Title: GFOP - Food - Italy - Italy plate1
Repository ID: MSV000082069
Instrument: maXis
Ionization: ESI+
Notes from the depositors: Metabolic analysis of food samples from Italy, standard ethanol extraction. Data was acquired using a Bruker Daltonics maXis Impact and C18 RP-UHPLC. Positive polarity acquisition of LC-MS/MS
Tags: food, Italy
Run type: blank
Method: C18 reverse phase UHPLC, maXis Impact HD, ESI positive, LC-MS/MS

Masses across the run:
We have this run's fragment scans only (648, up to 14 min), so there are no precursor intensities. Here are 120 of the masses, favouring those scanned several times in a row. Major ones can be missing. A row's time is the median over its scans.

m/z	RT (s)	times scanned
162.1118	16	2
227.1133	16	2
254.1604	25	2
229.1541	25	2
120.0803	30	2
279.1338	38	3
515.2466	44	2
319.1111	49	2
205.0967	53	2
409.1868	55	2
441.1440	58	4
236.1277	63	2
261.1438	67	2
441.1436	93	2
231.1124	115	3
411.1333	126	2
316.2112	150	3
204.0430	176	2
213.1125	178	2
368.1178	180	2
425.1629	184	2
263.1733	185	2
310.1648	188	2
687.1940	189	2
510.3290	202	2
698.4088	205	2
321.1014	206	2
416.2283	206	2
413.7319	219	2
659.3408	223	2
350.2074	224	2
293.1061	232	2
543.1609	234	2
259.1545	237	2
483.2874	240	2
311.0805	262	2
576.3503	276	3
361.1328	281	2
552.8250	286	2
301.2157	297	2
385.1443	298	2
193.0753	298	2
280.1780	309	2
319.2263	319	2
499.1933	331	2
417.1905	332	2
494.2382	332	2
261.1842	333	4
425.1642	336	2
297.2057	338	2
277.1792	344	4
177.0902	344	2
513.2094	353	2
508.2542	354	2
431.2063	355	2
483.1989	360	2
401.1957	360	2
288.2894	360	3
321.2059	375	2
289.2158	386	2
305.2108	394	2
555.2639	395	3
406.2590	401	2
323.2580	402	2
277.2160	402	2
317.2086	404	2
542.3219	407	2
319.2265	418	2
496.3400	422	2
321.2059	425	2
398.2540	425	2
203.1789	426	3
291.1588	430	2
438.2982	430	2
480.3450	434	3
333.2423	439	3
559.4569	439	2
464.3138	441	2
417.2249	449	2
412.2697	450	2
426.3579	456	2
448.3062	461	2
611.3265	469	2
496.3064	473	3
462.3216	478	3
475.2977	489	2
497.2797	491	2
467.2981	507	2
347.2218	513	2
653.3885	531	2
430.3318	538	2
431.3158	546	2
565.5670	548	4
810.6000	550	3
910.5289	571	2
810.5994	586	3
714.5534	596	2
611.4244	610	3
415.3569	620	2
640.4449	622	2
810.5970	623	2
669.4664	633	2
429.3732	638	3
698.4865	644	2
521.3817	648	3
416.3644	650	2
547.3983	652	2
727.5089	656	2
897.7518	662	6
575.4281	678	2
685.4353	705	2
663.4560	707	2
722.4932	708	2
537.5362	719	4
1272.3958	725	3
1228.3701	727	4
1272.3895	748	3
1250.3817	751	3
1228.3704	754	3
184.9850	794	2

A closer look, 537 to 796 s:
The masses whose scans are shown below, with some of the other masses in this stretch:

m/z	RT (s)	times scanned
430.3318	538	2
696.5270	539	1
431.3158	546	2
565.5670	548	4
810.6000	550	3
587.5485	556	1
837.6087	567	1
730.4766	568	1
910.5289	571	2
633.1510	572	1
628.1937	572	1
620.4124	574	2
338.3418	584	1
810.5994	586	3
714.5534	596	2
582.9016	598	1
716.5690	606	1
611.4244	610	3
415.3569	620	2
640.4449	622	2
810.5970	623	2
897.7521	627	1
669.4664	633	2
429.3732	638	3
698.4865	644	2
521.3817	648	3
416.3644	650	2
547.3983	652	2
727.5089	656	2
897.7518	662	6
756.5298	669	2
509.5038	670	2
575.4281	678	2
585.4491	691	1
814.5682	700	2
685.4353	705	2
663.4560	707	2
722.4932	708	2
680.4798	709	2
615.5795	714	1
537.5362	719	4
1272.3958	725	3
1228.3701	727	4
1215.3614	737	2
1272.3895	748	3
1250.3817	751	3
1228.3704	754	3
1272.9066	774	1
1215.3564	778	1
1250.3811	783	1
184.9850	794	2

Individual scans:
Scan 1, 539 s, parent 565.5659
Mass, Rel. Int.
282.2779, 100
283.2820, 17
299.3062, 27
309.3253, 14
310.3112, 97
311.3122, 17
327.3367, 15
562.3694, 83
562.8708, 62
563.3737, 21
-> Tentatively N-[2-(hexadecanoylamino)ethyl]octadecanamide, CCCCCCCCCCCCCCCCCC(=O)NCCNC(=O)CCCCCCCCCCCCCCC or a related isomer (C36H72N2O2, [M+H]+). This scan alone may not settle the call. Estimated probability 0.69.
Fragment ions:
m/z 327.3367 C20H43N2O+
m/z 310.3112 C20H40NO+
m/z 309.3253 C20H41N2+
m/z 299.3062 C18H39N2O+
m/z 282.2779 C18H36NO+

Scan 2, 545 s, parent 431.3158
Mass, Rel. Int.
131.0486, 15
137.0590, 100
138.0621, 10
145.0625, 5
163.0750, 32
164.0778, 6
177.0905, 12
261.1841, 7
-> Ion C27H43O4+, likely [M+H]+ of C27H42O4; structure open. Estimated probability 0.71.
Ranked candidates for C27H42O4 [M+H]+:
CCCCCC1CC(CCc2ccc(O)c(OC)c2)OC(C=C(C)CCC=C(C)C)O1 0.49
none of these 0.51
Fragment ions:
m/z 261.1841 C17H25O2+
m/z 177.0905 C11H13O2+
m/z 163.0750 C10H11O2+
m/z 137.0590 C8H9O2+
m/z 131.0486 C9H7O+

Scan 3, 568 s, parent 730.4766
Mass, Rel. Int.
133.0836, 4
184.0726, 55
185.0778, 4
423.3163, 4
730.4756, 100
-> Tentative composition C37H74KNO8P+. This ion alone may not settle the call. Estimated probability 0.54.

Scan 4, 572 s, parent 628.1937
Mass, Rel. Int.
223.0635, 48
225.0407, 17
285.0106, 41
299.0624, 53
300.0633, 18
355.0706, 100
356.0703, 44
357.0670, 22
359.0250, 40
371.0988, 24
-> Reads as siloxane background ion. Estimated probability 0.95.

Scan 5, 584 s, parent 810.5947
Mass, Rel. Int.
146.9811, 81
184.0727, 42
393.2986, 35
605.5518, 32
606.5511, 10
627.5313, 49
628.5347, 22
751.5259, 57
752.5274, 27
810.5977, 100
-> Ion formula C44H86NNaO8P+; adduct and structure open. This scan alone may not settle the call. Estimated probability 0.93.
Fragment ions:
m/z 810.5977 C44H86NNaO8P+ (precursor)
m/z 751.5259 C41H77NaO8P+ (loss of C3H9N)
m/z 146.9811 C2H5NaO4P+

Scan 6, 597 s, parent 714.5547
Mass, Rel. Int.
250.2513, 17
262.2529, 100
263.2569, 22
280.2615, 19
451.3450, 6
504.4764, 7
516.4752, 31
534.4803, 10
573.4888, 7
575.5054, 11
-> A weak lead: HexCer 34:2;O3, C40H75NO9, [M+H]+. Estimated probability 0.51.
Fragment ions:
m/z 575.5054 C37H67O4+
m/z 573.4888 C37H65O4+
m/z 534.4803 C38H62O+•
m/z 516.4752 C34H62NO2+
m/z 504.4764 C33H62NO2+
m/z 280.2615 C18H34NO+
m/z 262.2529 C18H32N+
m/z 250.2513 C17H32N+

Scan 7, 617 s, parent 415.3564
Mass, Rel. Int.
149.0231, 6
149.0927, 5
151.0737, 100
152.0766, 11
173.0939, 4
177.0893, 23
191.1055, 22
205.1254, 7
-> Tentative composition C28H47O2+. Estimated probability 0.87.
Ranked candidates for C28H46O2 [M+H]+:
CC(C)=CCCC(C)CCCC(C)CCCC1(C)CCc2cc(O)c(C)c(C)c2O1 0.28
CC(C)=CCCC(C)CCCC(C)CCCC1(C)CCc2c(C)c(O)cc(C)c2O1 0.13
none of these 0.59
Fragment ions:
m/z 191.1055 C12H15O2+
m/z 177.0893 C11H13O2+
m/z 151.0737 C9H11O2+

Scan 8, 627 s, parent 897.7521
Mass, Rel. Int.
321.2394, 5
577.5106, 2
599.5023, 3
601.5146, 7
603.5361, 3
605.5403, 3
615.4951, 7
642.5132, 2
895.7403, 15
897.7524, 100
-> Tentative composition C55H102NaO7+. Estimated probability 0.55.
Ranked candidates for C55H102O7 [M+Na]+:
CCCCCC=CCC=CCCCCCCCC(=O)OC(CO)COC(=O)CCCCCCCC(CCCCCCCCC)OC(=O)CCCCCCCCCCCCCCC 0.16
CCCCCC=CCC=CCCCCCCCC(=O)OC(CO)COC(=O)CCCCCC(CCCCCCCCCCC)OC(=O)CCCCCCCCCCCCCCC 0.06
CCCCCC=CCC=CCCCCCCCC(=O)OCC(CO)OC(=O)CCCCCCCC(CCCCCCCCC)OC(=O)CCCCCCCCCCCCCCC 0.06
CCCCCC=CCC=CCCCCCCCC(=O)OCC(CO)OC(=O)CCCCCC(CCCCCCCCCCC)OC(=O)CCCCCCCCCCCCCCC 0.06
CCCCCC=CCC=CCCCCCCCC(=O)OC(CO)COC(=O)CCCC(CCCCCCCCCCCCC)OC(=O)CCCCCCCCCCCCCCC 0.06
none of these 0.60
Fragment ions:
m/z 897.7524 C55H102NaO7+ (precursor)
m/z 642.5132 C39H71NaO5+•
m/z 603.5361 C39H71O4+
m/z 577.5106 C35H70NaO4+

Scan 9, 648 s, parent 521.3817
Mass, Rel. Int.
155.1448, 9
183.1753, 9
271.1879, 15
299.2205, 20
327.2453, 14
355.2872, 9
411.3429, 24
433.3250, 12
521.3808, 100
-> Tentative composition C29H54NaO6+.
Fragment ions:
m/z 521.3808 C29H54NaO6+ (precursor)
m/z 433.3250 C25H46NaO4+ (loss of C4H8O2)
m/z 299.2205 C17H31O4+

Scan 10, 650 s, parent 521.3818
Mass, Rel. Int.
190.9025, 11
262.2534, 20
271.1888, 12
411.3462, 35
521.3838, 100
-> Ion C29H54NaO6+, likely [M+Na]+ of C29H54O6; structure open. Estimated probability 0.92. Likely class: Glycerolipids. This scan alone may not settle the call.
Fragment ions:
m/z 521.3838 C29H54NaO6+ (precursor)
m/z 411.3462 C25H47O4+

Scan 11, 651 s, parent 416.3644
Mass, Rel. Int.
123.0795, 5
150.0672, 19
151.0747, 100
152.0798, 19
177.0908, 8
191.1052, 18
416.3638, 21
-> Tentative formulas, best first: C24H51NO2P+ 0.09.

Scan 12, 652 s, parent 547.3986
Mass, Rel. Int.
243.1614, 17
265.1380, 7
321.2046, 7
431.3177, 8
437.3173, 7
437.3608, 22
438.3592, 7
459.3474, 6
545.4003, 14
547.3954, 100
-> Tentative composition C31H56NaO6+.

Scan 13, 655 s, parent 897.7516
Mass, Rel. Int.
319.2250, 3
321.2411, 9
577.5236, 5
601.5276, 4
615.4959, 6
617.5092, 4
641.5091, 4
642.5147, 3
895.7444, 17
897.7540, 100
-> Tentative composition C55H102NaO7+. This scan alone may not settle the call. Estimated probability 0.78.
Fragment ions:
m/z 897.7540 C55H102NaO7+ (precursor)
m/z 642.5147 C39H71NaO5+•
m/z 641.5091 C39H70NaO5+

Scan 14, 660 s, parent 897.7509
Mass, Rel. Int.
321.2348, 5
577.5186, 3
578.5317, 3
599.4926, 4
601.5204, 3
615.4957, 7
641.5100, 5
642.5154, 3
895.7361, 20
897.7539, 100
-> Tentative composition C55H102NaO7+. This scan alone may not settle the call.

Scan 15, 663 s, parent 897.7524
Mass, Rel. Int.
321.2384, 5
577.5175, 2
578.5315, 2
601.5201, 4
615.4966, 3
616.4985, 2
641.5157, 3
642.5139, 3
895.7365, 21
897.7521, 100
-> Tentative composition C55H102NaO7+.

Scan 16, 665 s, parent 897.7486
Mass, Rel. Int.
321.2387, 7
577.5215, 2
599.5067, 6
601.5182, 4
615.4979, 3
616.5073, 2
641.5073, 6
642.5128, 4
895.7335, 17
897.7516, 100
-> Ion formula C55H102NaO7+; adduct and structure open. Estimated probability 0.91. Likely class: Glycerolipids.
Fragment ions:
m/z 897.7516 C55H102NaO7+ (precursor)
m/z 642.5128 C39H71NaO5+•
m/z 641.5073 C39H70NaO5+
m/z 616.5073 C39H68O5+•
m/z 321.2387 C18H34NaO3+

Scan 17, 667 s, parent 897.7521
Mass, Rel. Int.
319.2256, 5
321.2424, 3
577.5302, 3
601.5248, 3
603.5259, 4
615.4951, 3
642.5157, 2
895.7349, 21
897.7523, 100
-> Tentative composition C55H102NaO7+.

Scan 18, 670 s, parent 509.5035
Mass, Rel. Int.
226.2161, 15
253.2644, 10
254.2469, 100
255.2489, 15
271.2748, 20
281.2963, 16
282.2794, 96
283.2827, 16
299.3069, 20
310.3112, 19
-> Tentatively N-[2-(tetradecanoylamino)ethyl]hexadecanamide, CCCCCCCCCCCCCCCC(=O)NCCNC(=O)CCCCCCCCCCCCC or a related isomer (C32H64N2O2, [M+H]+). Estimated probability 0.50. Likely class: Fatty Acyls.
Fragment ions:
m/z 310.3112 C20H40NO+
m/z 282.2794 C18H36NO+
m/z 271.2748 C16H35N2O+
m/z 254.2469 C16H32NO+
m/z 253.2644 C16H33N2+
m/z 226.2161 C14H28NO+

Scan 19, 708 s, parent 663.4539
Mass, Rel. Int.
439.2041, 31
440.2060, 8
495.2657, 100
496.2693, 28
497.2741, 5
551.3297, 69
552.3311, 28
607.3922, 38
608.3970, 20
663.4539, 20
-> C42H63O4P, seen as [M+H]+. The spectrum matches Tris(2,4-di-tert-butylphenyl)phosphate, CC(C)(C)c1ccc(OP(=O)(Oc2ccc(C(C)(C)C)cc2C(C)(C)C)Oc2ccc(C(C)(C)C)cc2C(C)(C)C)c(C(C)(C)C)c1 (MSI level 2). Compound class: Organic acids and derivatives / Organic phosphoric acids and derivatives.
Fragment ions:
m/z 663.4539 C42H64O4P+ (precursor)
m/z 608.3970 C38H57O4P+•
m/z 607.3922 C38H56O4P+ (loss of C4H8)
m/z 551.3297 C34H48O4P+
m/z 495.2657 C30H40O4P+
m/z 439.2041 C26H32O4P+

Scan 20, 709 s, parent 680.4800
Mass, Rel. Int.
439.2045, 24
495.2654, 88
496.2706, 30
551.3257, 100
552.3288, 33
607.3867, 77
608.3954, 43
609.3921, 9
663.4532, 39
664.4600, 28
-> Appears at about the same time as scan 19, and the two masses fit one molecule, C42H63O4P, as [M+H]+ there and [M+NH4]+ here. Likely Tris(2,4-di-tert-butylphenyl)phosphate, CC(C)(C)c1ccc(OP(=O)(Oc2ccc(C(C)(C)C)cc2C(C)(C)C)Oc2ccc(C(C)(C)C)cc2C(C)(C)C)c(C(C)(C)C)c1 (C42H63O4P, [M+NH4]+). Estimated probability 0.80.
Ranked candidates for C42H63O4P [M+NH4]+:
Tris(2,4-di-tert-butylphenyl)phosphate, CC(C)(C)c1ccc(OP(=O)(Oc2ccc(C(C)(C)C)cc2C(C)(C)C)Oc2ccc(C(C)(C)C)cc2C(C)(C)C)c(C(C)(C)C)c1 0.80
none of these 0.20
Fragment ions:
m/z 664.4600 C42H65O4P+•
m/z 663.4532 C42H64O4P+ (loss of NH3)
m/z 608.3954 C38H57O4P+•
m/z 607.3867 C38H56O4P+ (loss of C4H11N)
m/z 551.3257 C34H48O4P+
m/z 495.2654 C30H40O4P+
m/z 439.2045 C26H32O4P+

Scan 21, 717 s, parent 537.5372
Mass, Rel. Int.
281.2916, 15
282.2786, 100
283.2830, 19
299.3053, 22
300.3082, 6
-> Tentatively N-[2-(hexadecanoylamino)ethyl]hexadecanamide, CCCCCCCCCCCCCCCC(=O)NCCNC(=O)CCCCCCCCCCCCCCC or a related isomer (C34H68N2O2, [M+H]+). Estimated probability 0.68. Likely class: Fatty Acyls.
Fragment ions:
m/z 299.3053 C18H39N2O+
m/z 282.2786 C18H36NO+

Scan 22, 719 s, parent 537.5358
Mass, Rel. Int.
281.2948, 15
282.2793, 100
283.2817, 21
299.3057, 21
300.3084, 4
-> Tentatively N-[2-(hexadecanoylamino)ethyl]hexadecanamide, CCCCCCCCCCCCCCCC(=O)NCCNC(=O)CCCCCCCCCCCCCCC or a related isomer (C34H68N2O2, [M+H]+). Estimated probability 0.68.
Fragment ions:
m/z 299.3057 C18H39N2O+
m/z 282.2793 C18H36NO+
m/z 281.2948 C18H37N2+

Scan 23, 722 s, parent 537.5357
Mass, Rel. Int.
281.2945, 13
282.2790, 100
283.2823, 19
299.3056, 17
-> Tentatively N-[2-(hexadecanoylamino)ethyl]hexadecanamide, CCCCCCCCCCCCCCCC(=O)NCCNC(=O)CCCCCCCCCCCCCCC or a related isomer (C34H68N2O2, [M+H]+). Estimated probability 0.68. Likely class: Fatty Acyls.
Fragment ions:
m/z 299.3056 C18H39N2O+
m/z 282.2790 C18H36NO+
m/z 281.2945 C18H37N2+

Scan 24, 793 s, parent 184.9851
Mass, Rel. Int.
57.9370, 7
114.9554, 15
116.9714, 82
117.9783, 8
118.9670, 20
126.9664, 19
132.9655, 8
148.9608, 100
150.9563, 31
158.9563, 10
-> Reads as inorganic or metal-containing ion. Estimated probability 0.80.

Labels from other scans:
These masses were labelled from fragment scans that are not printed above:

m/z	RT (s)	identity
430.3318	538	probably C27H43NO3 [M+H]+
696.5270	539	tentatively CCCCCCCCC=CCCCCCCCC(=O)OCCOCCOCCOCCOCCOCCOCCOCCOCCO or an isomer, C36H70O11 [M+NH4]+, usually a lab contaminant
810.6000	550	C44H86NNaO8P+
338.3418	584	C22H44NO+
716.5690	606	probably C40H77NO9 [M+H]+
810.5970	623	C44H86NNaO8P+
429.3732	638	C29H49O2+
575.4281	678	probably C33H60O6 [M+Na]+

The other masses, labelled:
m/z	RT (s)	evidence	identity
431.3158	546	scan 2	probably C27H42O4 [M+H]+
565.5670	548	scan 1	tentatively N-[2-(hexadecanoylamino)ethyl]octadecanamide or an isomer, C36H72N2O2 [M+H]+, usually a lab contaminant
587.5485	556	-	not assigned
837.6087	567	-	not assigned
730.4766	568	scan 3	tentatively C37H74KNO8P+, in a PEG-type series, so probably a contaminant
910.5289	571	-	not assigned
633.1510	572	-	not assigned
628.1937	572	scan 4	probably a siloxane background ion
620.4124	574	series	probably an ethoxylated polymer, in a series with steps of C2H4O
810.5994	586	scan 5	probably C44H86NNaO8P+
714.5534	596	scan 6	tentatively HexCer 34:2;O3, C40H75NO9 [M+H]+
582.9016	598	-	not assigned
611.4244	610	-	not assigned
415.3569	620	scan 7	tentatively C28H47O2+
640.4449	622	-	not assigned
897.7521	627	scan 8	tentatively C55H102NaO7+
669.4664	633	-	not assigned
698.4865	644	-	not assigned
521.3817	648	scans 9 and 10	probably C29H54O6 [M+Na]+
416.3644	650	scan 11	not assigned
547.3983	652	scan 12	tentatively C31H56NaO6+
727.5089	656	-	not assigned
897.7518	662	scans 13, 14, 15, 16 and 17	tentatively C55H102NaO7+
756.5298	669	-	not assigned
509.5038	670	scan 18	tentatively N-[2-(tetradecanoylamino)ethyl]hexadecanamide or an isomer, C32H64N2O2 [M+H]+, usually a lab contaminant
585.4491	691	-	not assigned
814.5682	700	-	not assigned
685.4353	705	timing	probably [M+Na]+ of the molecule that gives 663.4560 (putatively Tris(2,4-di-tert-butylphenyl)phosphate), usually a lab contaminant
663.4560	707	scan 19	putatively Tris(2,4-di-tert-butylphenyl)phosphate, C42H63O4P [M+H]+, usually a lab contaminant
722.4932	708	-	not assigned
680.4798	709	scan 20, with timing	probably [M+NH4]+ of the molecule that gives 663.4560 (putatively Tris(2,4-di-tert-butylphenyl)phosphate), usually a lab contaminant
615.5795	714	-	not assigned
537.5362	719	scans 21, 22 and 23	tentatively N-[2-(hexadecanoylamino)ethyl]hexadecanamide or an isomer, C34H68N2O2 [M+H]+, usually a lab contaminant
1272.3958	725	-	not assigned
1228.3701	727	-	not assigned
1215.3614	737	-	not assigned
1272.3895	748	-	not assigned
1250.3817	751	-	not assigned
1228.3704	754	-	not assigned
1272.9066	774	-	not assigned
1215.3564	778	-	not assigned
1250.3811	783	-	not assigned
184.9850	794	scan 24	probably an inorganic or metal-containing ion

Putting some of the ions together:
- At 707 s, 3 masses probably come from one molecule, putatively Tris(2,4-di-tert-butylphenyl)phosphate (C42H63O4P), usually a lab contaminant: 663.4560 [M+H]+, 685.4353 [M+Na]+ and 680.4798 [M+NH4]+.